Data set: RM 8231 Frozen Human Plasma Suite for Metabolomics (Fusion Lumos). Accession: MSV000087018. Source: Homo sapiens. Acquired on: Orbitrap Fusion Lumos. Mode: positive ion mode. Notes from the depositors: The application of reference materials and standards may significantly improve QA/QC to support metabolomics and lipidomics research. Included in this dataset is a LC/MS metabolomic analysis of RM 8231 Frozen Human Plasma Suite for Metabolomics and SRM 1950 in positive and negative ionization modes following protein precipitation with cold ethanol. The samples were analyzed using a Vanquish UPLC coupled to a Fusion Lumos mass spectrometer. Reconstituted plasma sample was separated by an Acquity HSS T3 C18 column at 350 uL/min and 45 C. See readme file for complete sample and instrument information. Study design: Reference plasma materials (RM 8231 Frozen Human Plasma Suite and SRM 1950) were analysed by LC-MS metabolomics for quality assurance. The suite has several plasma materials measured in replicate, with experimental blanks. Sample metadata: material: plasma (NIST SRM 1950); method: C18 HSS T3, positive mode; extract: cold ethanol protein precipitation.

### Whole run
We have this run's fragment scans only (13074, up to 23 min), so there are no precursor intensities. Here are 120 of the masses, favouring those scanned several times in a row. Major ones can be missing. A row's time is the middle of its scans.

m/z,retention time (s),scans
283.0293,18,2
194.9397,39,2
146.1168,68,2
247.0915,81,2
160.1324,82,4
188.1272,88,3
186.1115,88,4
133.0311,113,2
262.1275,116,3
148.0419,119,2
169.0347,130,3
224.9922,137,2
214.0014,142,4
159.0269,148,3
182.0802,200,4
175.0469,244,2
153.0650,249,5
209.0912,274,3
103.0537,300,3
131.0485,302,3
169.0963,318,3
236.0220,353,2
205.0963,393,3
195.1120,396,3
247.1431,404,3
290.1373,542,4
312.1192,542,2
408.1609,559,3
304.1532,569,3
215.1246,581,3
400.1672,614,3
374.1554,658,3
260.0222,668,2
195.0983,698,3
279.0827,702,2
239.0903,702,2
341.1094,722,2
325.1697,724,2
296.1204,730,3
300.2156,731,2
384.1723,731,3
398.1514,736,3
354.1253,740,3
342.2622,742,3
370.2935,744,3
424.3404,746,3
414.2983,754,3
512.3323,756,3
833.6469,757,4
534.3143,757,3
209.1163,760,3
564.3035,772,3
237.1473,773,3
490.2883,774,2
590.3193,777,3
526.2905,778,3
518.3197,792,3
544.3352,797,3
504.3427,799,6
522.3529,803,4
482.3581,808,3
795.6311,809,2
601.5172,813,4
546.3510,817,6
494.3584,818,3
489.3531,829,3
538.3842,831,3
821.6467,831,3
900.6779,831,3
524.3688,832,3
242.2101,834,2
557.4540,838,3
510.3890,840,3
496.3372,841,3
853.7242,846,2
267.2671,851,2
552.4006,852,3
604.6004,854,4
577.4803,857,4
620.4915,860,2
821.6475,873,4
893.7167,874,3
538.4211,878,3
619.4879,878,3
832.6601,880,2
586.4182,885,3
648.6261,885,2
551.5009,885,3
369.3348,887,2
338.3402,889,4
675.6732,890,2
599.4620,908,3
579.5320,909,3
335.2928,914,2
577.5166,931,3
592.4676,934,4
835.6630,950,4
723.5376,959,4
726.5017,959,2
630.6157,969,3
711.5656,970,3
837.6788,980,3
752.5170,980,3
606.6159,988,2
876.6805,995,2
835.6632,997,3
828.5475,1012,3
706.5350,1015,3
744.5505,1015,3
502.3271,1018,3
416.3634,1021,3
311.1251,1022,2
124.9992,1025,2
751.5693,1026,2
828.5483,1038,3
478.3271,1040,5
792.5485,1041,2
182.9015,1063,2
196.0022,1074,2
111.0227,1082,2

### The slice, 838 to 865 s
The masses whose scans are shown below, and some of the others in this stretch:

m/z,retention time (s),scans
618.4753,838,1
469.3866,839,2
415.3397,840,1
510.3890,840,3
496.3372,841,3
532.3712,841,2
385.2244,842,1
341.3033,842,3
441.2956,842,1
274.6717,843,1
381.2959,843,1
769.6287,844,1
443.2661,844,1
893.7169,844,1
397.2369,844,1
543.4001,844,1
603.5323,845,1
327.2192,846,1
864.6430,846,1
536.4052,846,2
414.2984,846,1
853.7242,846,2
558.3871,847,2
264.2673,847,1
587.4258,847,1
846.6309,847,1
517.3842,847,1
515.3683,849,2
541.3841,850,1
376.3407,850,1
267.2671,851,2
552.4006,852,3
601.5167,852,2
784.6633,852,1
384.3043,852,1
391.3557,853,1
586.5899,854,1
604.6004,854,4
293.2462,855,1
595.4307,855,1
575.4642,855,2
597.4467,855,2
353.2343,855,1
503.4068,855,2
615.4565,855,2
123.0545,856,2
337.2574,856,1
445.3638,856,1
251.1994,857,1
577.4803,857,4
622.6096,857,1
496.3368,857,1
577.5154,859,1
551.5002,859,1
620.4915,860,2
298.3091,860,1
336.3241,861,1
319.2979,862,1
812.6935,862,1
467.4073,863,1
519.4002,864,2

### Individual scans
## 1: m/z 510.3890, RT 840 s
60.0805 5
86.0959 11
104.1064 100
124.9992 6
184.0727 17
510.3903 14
LPC O-18:0, C26H56NO6P, [M+H]+ (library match). Belongs to ether lysophosphatidylcholine.
Peak assignments: 510.3903: precursor | 184.0727: C5H15NO4P+ | 124.9992: C2H6O4P+ | 104.1064: C5H14NO+ | 86.0959: C5H12N+ | 60.0805: C3H10N+

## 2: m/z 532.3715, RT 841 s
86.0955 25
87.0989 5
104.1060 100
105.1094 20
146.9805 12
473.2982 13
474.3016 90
Appears at about the same time as scan 1, and the two masses fit one molecule, C26H56NO6P, as [M+H]+ there and [M+Na]+ here. A weak lead: LPC O-18:0, C26H56NO6P, [M+Na]+. (p = 0.68).
Peak assignments: 473.2982: C23H47NaO6P+ (C3H9N lost) | 146.9805: C2H5NaO4P+ | 104.1060: C5H14NO+ | 86.0955: C5H12N+

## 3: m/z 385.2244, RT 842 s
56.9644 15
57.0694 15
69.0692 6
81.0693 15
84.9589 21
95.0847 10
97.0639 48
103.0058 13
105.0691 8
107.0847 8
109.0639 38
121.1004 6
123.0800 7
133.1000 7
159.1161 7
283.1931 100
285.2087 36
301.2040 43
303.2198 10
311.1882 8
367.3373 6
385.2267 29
Low-mass fragments fit 159.1161 C12H15+, 133.1000 C10H13+, 123.0800 C8H11O+, 121.1004 C9H13+, 109.0639 C7H9O+, 107.0847 C8H11+, 105.0691 C8H9+, 97.0639 C6H9O+, 95.0847 C7H11+, 81.0693 C6H9+, 69.0692 C5H9+, 57.0694 C4H9+.

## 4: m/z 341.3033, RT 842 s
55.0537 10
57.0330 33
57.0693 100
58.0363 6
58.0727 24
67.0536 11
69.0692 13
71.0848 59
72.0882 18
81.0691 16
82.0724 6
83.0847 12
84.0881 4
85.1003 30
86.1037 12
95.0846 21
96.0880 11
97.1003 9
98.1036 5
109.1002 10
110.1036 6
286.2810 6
Probably MG 18:0, C21H42O4, as [M+H-H2O]+. (p = 0.79).
Peak assignments: 109.1002: C8H13+ | 97.1003: C7H13+ | 95.0846: C7H11+ | 85.1003: C6H13+ | 83.0847: C6H11+ | 81.0691: C6H9+ | 71.0848: C5H11+ | 69.0692: C5H9+ | 67.0536: C5H7+ | 57.0693: C4H9+ | 57.0330: C3H5O+ | 55.0537: C4H7+

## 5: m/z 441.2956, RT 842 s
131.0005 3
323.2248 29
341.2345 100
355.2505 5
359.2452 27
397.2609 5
Best ion formula, uncertain: C26H42NaO4+. A better scan would help confirm this. Much of the strong signal is not assigned to this ion.

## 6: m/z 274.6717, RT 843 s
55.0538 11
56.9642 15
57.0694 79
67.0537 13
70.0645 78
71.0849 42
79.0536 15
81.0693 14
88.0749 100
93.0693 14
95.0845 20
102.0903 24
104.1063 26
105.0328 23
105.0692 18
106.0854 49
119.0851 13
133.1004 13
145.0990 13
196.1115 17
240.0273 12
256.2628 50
Low-mass fragments fit 71.0849 C5H11+, 70.0645 C4H8N+, 67.0537 C5H7+, 57.0694 C4H9+, 55.0538 C4H7+. Often a marker: 70.0645 (proline immonium); isomers are possible.

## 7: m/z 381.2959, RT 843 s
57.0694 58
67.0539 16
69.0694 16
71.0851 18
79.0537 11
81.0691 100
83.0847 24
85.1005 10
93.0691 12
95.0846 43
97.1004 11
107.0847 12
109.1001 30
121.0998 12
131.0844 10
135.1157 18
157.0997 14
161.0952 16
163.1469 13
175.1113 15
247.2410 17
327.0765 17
Probably MG 18:0, C21H42O4, as [M+Na]+. This ion alone may not settle the call. (p = 0.79).
Peak assignments: 247.2410: C18H31+ | 163.1469: C12H19+ | 135.1157: C10H15+ | 131.0844: C10H11+ | 121.0998: C9H13+ | 109.1001: C8H13+ | 107.0847: C8H11+ | 97.1004: C7H13+ | 95.0846: C7H11+ | 93.0691: C7H9+ | 85.1005: C6H13+ | 83.0847: C6H11+ | 81.0691: C6H9+ | 79.0537: C6H7+ | 71.0851: C5H11+ | 69.0694: C5H9+ | 67.0539: C5H7+ | 57.0694: C4H9+

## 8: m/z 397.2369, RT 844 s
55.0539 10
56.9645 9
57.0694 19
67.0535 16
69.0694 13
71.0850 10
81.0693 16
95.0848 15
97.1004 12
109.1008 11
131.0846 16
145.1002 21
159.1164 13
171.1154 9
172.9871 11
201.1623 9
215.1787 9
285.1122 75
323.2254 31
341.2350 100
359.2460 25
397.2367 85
Likely formula C20H38O4S ([M+Na]+, ion C20H38NaO4S+).

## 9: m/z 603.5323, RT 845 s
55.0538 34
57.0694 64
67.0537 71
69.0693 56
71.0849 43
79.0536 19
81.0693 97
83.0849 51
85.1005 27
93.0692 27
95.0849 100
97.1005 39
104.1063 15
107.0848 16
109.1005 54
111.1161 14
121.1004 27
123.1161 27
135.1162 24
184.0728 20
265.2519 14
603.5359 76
Low-mass fragments fit 135.1162 C10H15+, 123.1161 C9H15+, 121.1004 C9H13+, 111.1161 C8H15+, 109.1005 C8H13+, 107.0848 C8H11+, 104.1063 C5H14NO+, 97.1005 C7H13+, 95.0849 C7H11+, 93.0692 C7H9+, 85.1005 C6H13+, 83.0849 C6H11+, 81.0693 C6H9+, 79.0536 C6H7+, 71.0849 C5H11+, 69.0693 C5H9+, 67.0537 C5H7+, 57.0694 C4H9+, 55.0538 C4H7+. Often a marker: 104.1063 (choline); isomers are possible.

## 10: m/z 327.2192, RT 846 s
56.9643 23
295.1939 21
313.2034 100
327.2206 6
Ranked ion formulas (unconfirmed): C16H31N4OS+, score 0.10.

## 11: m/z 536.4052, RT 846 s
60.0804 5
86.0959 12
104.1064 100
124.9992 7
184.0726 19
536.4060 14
Probably LPC O-20:1, C28H58NO6P, as [M+H]+. (p = 0.87).
Peak assignments: 536.4060: precursor | 184.0726: C5H15NO4P+ | 124.9992: C2H6O4P+ | 104.1064: C5H14NO+ | 86.0959: C5H12N+ | 60.0804: C3H10N+

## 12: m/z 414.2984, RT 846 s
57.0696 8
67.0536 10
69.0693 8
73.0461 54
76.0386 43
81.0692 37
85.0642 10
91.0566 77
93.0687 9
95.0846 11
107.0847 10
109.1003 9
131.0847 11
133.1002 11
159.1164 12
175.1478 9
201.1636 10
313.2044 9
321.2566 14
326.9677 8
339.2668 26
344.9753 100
Ion formula C26H40NO3+; adduct and structure open.

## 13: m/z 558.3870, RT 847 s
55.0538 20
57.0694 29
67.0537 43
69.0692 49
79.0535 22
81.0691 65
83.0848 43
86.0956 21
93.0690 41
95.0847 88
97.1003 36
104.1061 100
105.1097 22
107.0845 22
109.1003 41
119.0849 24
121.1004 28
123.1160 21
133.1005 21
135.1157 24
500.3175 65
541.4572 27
Elutes with scan 11, and the two masses fit one molecule, C28H58NO6P, as [M+H]+ there and [M+Na]+ here. So this ion is probably C28H58NNaO6P+.
Peak assignments: 135.1157: C10H15+ | 133.1005: C10H13+ | 123.1160: C9H15+ | 121.1004: C9H13+ | 119.0849: C9H11+ | 109.1003: C8H13+ | 107.0845: C8H11+ | 104.1061: C5H14NO+ | 97.1003: C7H13+ | 95.0847: C7H11+ | 93.0690: C7H9+ | 86.0956: C5H12N+ | 83.0848: C6H11+ | 81.0691: C6H9+ | 79.0535: C6H7+ | 69.0692: C5H9+ | 67.0537: C5H7+ | 57.0694: C4H9+ | 55.0538: C4H7+

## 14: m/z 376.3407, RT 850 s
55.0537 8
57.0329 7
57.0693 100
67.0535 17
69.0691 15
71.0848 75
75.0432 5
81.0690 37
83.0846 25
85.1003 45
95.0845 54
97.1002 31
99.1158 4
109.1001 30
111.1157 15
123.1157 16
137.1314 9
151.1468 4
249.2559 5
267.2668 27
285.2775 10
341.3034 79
A weak lead: MG 18:0, C21H42O4, [M+NH4]+. (p = 0.52).
Peak assignments: 341.3034: C21H41O3+ (H2O + NH3 lost) | 285.2775: C18H37O2+ (C3H9NO2 lost) | 267.2668: C18H35O+ | 249.2559: C18H33+ | 151.1468: C11H19+ | 137.1314: C10H17+ | 123.1157: C9H15+ | 111.1157: C8H15+ | 109.1001: C8H13+ | 97.1002: C7H13+ | 95.0845: C7H11+ | 85.1003: C6H13+ | 83.0846: C6H11+ | 81.0690: C6H9+ | 75.0432: C3H7O2+ | 71.0848: C5H11+ | 69.0691: C5H9+ | 67.0535: C5H7+ | 57.0693: C4H9+ | 57.0329: C3H5O+ | 55.0537: C4H7+

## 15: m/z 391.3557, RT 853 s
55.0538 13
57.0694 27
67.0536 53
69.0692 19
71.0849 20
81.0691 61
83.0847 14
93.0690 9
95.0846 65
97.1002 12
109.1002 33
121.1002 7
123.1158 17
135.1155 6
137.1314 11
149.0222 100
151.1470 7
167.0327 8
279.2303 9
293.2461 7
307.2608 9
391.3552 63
Ion formula C26H47O2+; adduct and structure open. (p = 0.98). Likely class: Fatty Acyls.
Peak assignments: 391.3552: precursor | 307.2608: C20H35O2+ (C6H12 lost) | 293.2461: C19H33O2+ (C7H14 lost) | 279.2303: C18H31O2+ | 151.1470: C11H19+ | 137.1314: C10H17+ | 135.1155: C10H15+ | 123.1158: C9H15+ | 121.1002: C9H13+ | 109.1002: C8H13+ | 97.1002: C7H13+ | 95.0846: C7H11+ | 93.0690: C7H9+ | 83.0847: C6H11+ | 81.0691: C6H9+ | 71.0849: C5H11+ | 69.0692: C5H9+ | 67.0536: C5H7+ | 57.0694: C4H9+ | 55.0538: C4H7+

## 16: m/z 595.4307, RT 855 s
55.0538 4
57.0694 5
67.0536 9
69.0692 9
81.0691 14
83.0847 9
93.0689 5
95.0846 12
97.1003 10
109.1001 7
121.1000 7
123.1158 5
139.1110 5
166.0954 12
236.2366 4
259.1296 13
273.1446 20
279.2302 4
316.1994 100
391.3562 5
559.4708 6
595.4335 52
Low-mass fragments fit 139.1110 C9H15O+, 121.1000 C9H13+, 109.1001 C8H13+, 97.1003 C7H13+, 95.0846 C7H11+, 93.0689 C7H9+, 83.0847 C6H11+, 81.0691 C6H9+, 69.0692 C5H9+, 67.0536 C5H7+, 57.0694 C4H9+. Ranked ion formulas (unconfirmed): C36H60NaO5+, score 0.24.

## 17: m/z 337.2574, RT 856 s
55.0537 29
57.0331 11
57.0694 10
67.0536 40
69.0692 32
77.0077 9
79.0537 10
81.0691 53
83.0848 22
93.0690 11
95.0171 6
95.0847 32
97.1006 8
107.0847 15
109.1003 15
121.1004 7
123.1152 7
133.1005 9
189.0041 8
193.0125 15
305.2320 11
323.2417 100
Best ion formula, uncertain: C17H37O6+. (p = 0.63).
Peak assignments: 133.1005: C10H13+ | 123.1152: C9H15+ | 121.1004: C9H13+ | 109.1003: C8H13+ | 107.0847: C8H11+ | 97.1006: C7H13+ | 95.0847: C7H11+ | 93.0690: C7H9+ | 83.0848: C6H11+ | 81.0691: C6H9+ | 79.0537: C6H7+ | 69.0692: C5H9+ | 67.0536: C5H7+ | 57.0694: C4H9+ | 57.0331: C3H5O+ | 55.0537: C4H7+

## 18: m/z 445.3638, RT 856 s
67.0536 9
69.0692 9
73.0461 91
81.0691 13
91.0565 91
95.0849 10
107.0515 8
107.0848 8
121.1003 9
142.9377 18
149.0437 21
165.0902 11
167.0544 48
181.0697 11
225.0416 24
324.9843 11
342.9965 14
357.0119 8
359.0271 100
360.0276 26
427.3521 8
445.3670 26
Low-mass fragments fit 165.0902 C10H13O2+, 149.0437 C5H9O5+, 121.1003 C9H13+, 107.0848 C8H11+, 95.0849 C7H11+, 81.0691 C6H9+, 69.0692 C5H9+, 67.0536 C5H7+.

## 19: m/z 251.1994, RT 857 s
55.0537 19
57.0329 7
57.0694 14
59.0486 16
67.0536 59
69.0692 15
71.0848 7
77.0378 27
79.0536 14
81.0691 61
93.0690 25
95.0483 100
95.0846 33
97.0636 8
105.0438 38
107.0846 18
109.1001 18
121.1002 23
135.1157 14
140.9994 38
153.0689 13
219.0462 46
Likely formula C16H26O2 ([M+H]+, ion C16H27O2+). (p = 0.73).
Peak assignments: 135.1157: C10H15+ | 121.1002: C9H13+ | 109.1001: C8H13+ | 107.0846: C8H11+ | 97.0636: C6H9O+ | 95.0846: C7H11+ | 95.0483: C6H7O+ | 93.0690: C7H9+ | 81.0691: C6H9+ | 79.0536: C6H7+ | 77.0378: C6H5+ | 71.0848: C5H11+ | 69.0692: C5H9+ | 67.0536: C5H7+ | 59.0486: C3H7O+ | 57.0694: C4H9+ | 57.0329: C3H5O+ | 55.0537: C4H7+

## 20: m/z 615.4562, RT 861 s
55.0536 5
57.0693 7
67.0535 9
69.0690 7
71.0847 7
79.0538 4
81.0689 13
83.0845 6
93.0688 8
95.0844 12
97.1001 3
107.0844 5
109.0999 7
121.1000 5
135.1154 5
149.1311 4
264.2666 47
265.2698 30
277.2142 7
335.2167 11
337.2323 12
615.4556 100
Likely formula C36H64O6 ([M+Na]+, ion C36H64NaO6+). A better scan would help confirm this. (p = 0.71).
Peak assignments: 615.4556: precursor | 337.2323: C18H34NaO4+ | 335.2167: C18H32NaO4+ | 277.2142: C18H29O2+ | 149.1311: C11H17+ | 135.1154: C10H15+ | 121.1000: C9H13+ | 109.0999: C8H13+ | 107.0844: C8H11+ | 97.1001: C7H13+ | 95.0844: C7H11+ | 93.0688: C7H9+ | 83.0845: C6H11+ | 81.0689: C6H9+ | 79.0538: C6H7+ | 71.0847: C5H11+ | 69.0690: C5H9+ | 67.0535: C5H7+ | 57.0693: C4H9+ | 55.0536: C4H7+

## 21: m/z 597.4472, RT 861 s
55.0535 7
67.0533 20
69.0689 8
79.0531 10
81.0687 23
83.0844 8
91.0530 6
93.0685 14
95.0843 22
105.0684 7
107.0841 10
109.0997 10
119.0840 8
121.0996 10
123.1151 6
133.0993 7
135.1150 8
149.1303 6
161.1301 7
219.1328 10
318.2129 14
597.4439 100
Likely formula C36H62O5 ([M+Na]+, ion C36H62NaO5+). (p = 0.77).
Ranked candidates for C36H62O5 [M+Na]+: 0.07 CCCCCC=CCC=CCCCCCCCC(=O)OOOC(=O)CCCCCCCC=CCC=CCCCCC | 0.03 CCC=CCC=CCC(O)CCCCCCCCC(=O)OC(CC=CCC=CCC)CCCCCCCCC(=O)O | 0.90 something else
Peak assignments: 597.4439: precursor | 135.1150: C10H15+ | 133.0993: C10H13+ | 123.1151: C9H15+ | 121.0996: C9H13+ | 119.0840: C9H11+ | 109.0997: C8H13+ | 107.0841: C8H11+ | 105.0684: C8H9+ | 95.0843: C7H11+ | 93.0685: C7H9+ | 91.0530: C7H7+ | 83.0844: C6H11+ | 81.0687: C6H9+ | 79.0531: C6H7+ | 69.0689: C5H9+ | 67.0533: C5H7+ | 55.0535: C4H7+

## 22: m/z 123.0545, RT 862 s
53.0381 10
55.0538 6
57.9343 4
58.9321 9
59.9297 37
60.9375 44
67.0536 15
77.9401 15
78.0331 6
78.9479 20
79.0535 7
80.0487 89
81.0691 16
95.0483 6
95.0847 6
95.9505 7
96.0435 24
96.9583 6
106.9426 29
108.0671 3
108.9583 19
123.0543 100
C6H6N2O, seen as [M+H]+; assigned to Nicotinamide, NC(=O)c1cccnc1.

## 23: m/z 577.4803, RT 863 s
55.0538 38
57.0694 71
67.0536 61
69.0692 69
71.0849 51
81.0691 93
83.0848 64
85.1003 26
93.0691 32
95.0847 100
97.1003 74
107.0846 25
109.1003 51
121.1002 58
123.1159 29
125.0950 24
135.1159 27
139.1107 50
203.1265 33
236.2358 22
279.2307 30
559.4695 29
A weak lead: FA 36:3;O4, C36H66O6, [M+H-H2O]+. (p = 0.65).
Peak assignments: 559.4695: C36H63O4+ (H2O lost) | 279.2307: C18H31O2+ | 203.1265: C10H19O4+ | 139.1107: C9H15O+ | 135.1159: C10H15+ | 125.0950: C8H13O+ | 123.1159: C9H15+ | 121.1002: C9H13+ | 109.1003: C8H13+ | 107.0846: C8H11+ | 97.1003: C7H13+ | 95.0847: C7H11+ | 93.0691: C7H9+ | 85.1003: C6H13+ | 83.0848: C6H11+ | 81.0691: C6H9+ | 71.0849: C5H11+ | 69.0692: C5H9+ | 67.0536: C5H7+ | 57.0694: C4H9+ | 55.0538: C4H7+

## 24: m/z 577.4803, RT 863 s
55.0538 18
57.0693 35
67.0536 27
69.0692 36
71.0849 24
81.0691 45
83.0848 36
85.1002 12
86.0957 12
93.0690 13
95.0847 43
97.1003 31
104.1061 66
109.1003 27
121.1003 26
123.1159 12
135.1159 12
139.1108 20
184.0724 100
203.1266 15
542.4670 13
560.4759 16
Low-mass fragments fit 139.1108 C9H15O+, 135.1159 C10H15+, 123.1159 C9H15+, 121.1003 C9H13+, 109.1003 C8H13+, 104.1061 C5H14NO+, 97.1003 C7H13+, 95.0847 C7H11+, 93.0690 C7H9+, 86.0957 C5H12N+, 85.1002 C6H13+, 83.0848 C6H11+, 81.0691 C6H9+, 71.0849 C5H11+, 69.0692 C5H9+, 67.0536 C5H7+, 57.0693 C4H9+, 55.0538 C4H7+. Often a marker: 104.1061 (choline); isomers are possible.

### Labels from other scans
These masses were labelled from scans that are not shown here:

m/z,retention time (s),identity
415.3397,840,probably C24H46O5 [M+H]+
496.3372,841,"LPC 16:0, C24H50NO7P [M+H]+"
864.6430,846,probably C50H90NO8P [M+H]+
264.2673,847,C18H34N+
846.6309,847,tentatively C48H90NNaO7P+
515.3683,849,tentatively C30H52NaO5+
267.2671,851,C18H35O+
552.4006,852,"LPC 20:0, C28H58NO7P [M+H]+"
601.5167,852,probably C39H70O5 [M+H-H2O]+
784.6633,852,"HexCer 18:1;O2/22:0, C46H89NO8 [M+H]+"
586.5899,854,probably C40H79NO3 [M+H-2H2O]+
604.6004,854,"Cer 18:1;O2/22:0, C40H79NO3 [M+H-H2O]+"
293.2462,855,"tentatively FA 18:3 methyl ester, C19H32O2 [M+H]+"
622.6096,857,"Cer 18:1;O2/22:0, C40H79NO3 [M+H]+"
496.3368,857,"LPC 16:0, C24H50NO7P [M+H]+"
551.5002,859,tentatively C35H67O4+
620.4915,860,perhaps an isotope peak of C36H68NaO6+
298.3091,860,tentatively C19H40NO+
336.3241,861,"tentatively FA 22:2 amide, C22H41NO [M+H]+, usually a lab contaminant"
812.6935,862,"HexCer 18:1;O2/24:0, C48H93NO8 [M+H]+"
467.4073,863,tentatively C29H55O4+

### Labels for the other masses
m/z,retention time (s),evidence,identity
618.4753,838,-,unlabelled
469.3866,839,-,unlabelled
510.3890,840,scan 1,"putatively LPC O-18:0, C26H56NO6P [M+H]+"
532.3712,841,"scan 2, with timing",probably [M+Na]+ of the molecule that gives 510.3890 (putatively LPC O-18:0)
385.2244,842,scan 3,unlabelled
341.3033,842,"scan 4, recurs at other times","likely MG 18:0, C21H42O4 [M+H-H2O]+ (perhaps background, or a peak's tail)"
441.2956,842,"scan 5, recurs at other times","tentatively C26H42NaO4+ (the spectrum may be mixed) (perhaps background, or a peak's tail)"
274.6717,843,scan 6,unlabelled
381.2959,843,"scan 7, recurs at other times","likely MG 18:0, C21H42O4 [M+Na]+ (perhaps background, or a peak's tail)"
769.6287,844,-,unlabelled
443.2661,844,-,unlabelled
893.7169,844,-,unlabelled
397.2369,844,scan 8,probably C20H38O4S [M+Na]+
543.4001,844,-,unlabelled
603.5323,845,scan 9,unlabelled
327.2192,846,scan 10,unlabelled
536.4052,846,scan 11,"likely LPC O-20:1, C28H58NO6P [M+H]+"
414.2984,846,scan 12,probably C26H40NO3+
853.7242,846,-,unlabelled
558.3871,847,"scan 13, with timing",probably [M+Na]+ of the molecule that gives 536.4052 (likely LPC O-20:1)
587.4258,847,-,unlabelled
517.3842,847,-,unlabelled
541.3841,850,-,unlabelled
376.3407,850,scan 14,"tentatively MG 18:0, C21H42O4 [M+NH4]+"
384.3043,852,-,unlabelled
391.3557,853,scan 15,C26H47O2+
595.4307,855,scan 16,unlabelled
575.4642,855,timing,probably [M+H-H2O]+ of the molecule that gives 615.4565 (C36H64O6)
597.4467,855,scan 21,probably C36H62O5 [M+Na]+
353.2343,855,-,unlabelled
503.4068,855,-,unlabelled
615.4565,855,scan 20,probably C36H64O6 [M+Na]+
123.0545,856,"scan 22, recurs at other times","likely Nicotinamide, C6H6N2O [M+H]+ (perhaps background, or a peak's tail)"
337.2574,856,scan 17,tentatively C17H37O6+
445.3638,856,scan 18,unlabelled
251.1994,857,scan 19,probably C16H26O2 [M+H]+
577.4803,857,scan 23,"tentatively FA 36:3;O4, C36H66O6 [M+H-H2O]+"
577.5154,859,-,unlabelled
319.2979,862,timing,"probably [M+H-NH3]+ of the molecule that gives 336.3241 (tentatively FA 22:2 amide), usually a lab contaminant"
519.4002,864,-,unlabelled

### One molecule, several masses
- At 840 s, 2 masses probably come from one molecule, putatively LPC O-18:0 (C26H56NO6P): 510.3890 [M+H]+ and 532.3712 [M+Na]+.
- At 846 s, 2 masses probably come from one molecule, likely LPC O-20:1 (C28H58NO6P): 536.4052 [M+H]+ and 558.3871 [M+Na]+.
- At 855 s, 2 masses probably come from one molecule, C36H64O6: 615.4565 [M+Na]+ and 575.4642 [M+H-H2O]+.
- At 861 s, 2 masses probably come from one molecule, tentatively FA 22:2 amide (C22H41NO), usually a lab contaminant: 336.3241 [M+H]+ and 319.2979 [M+H-NH3]+.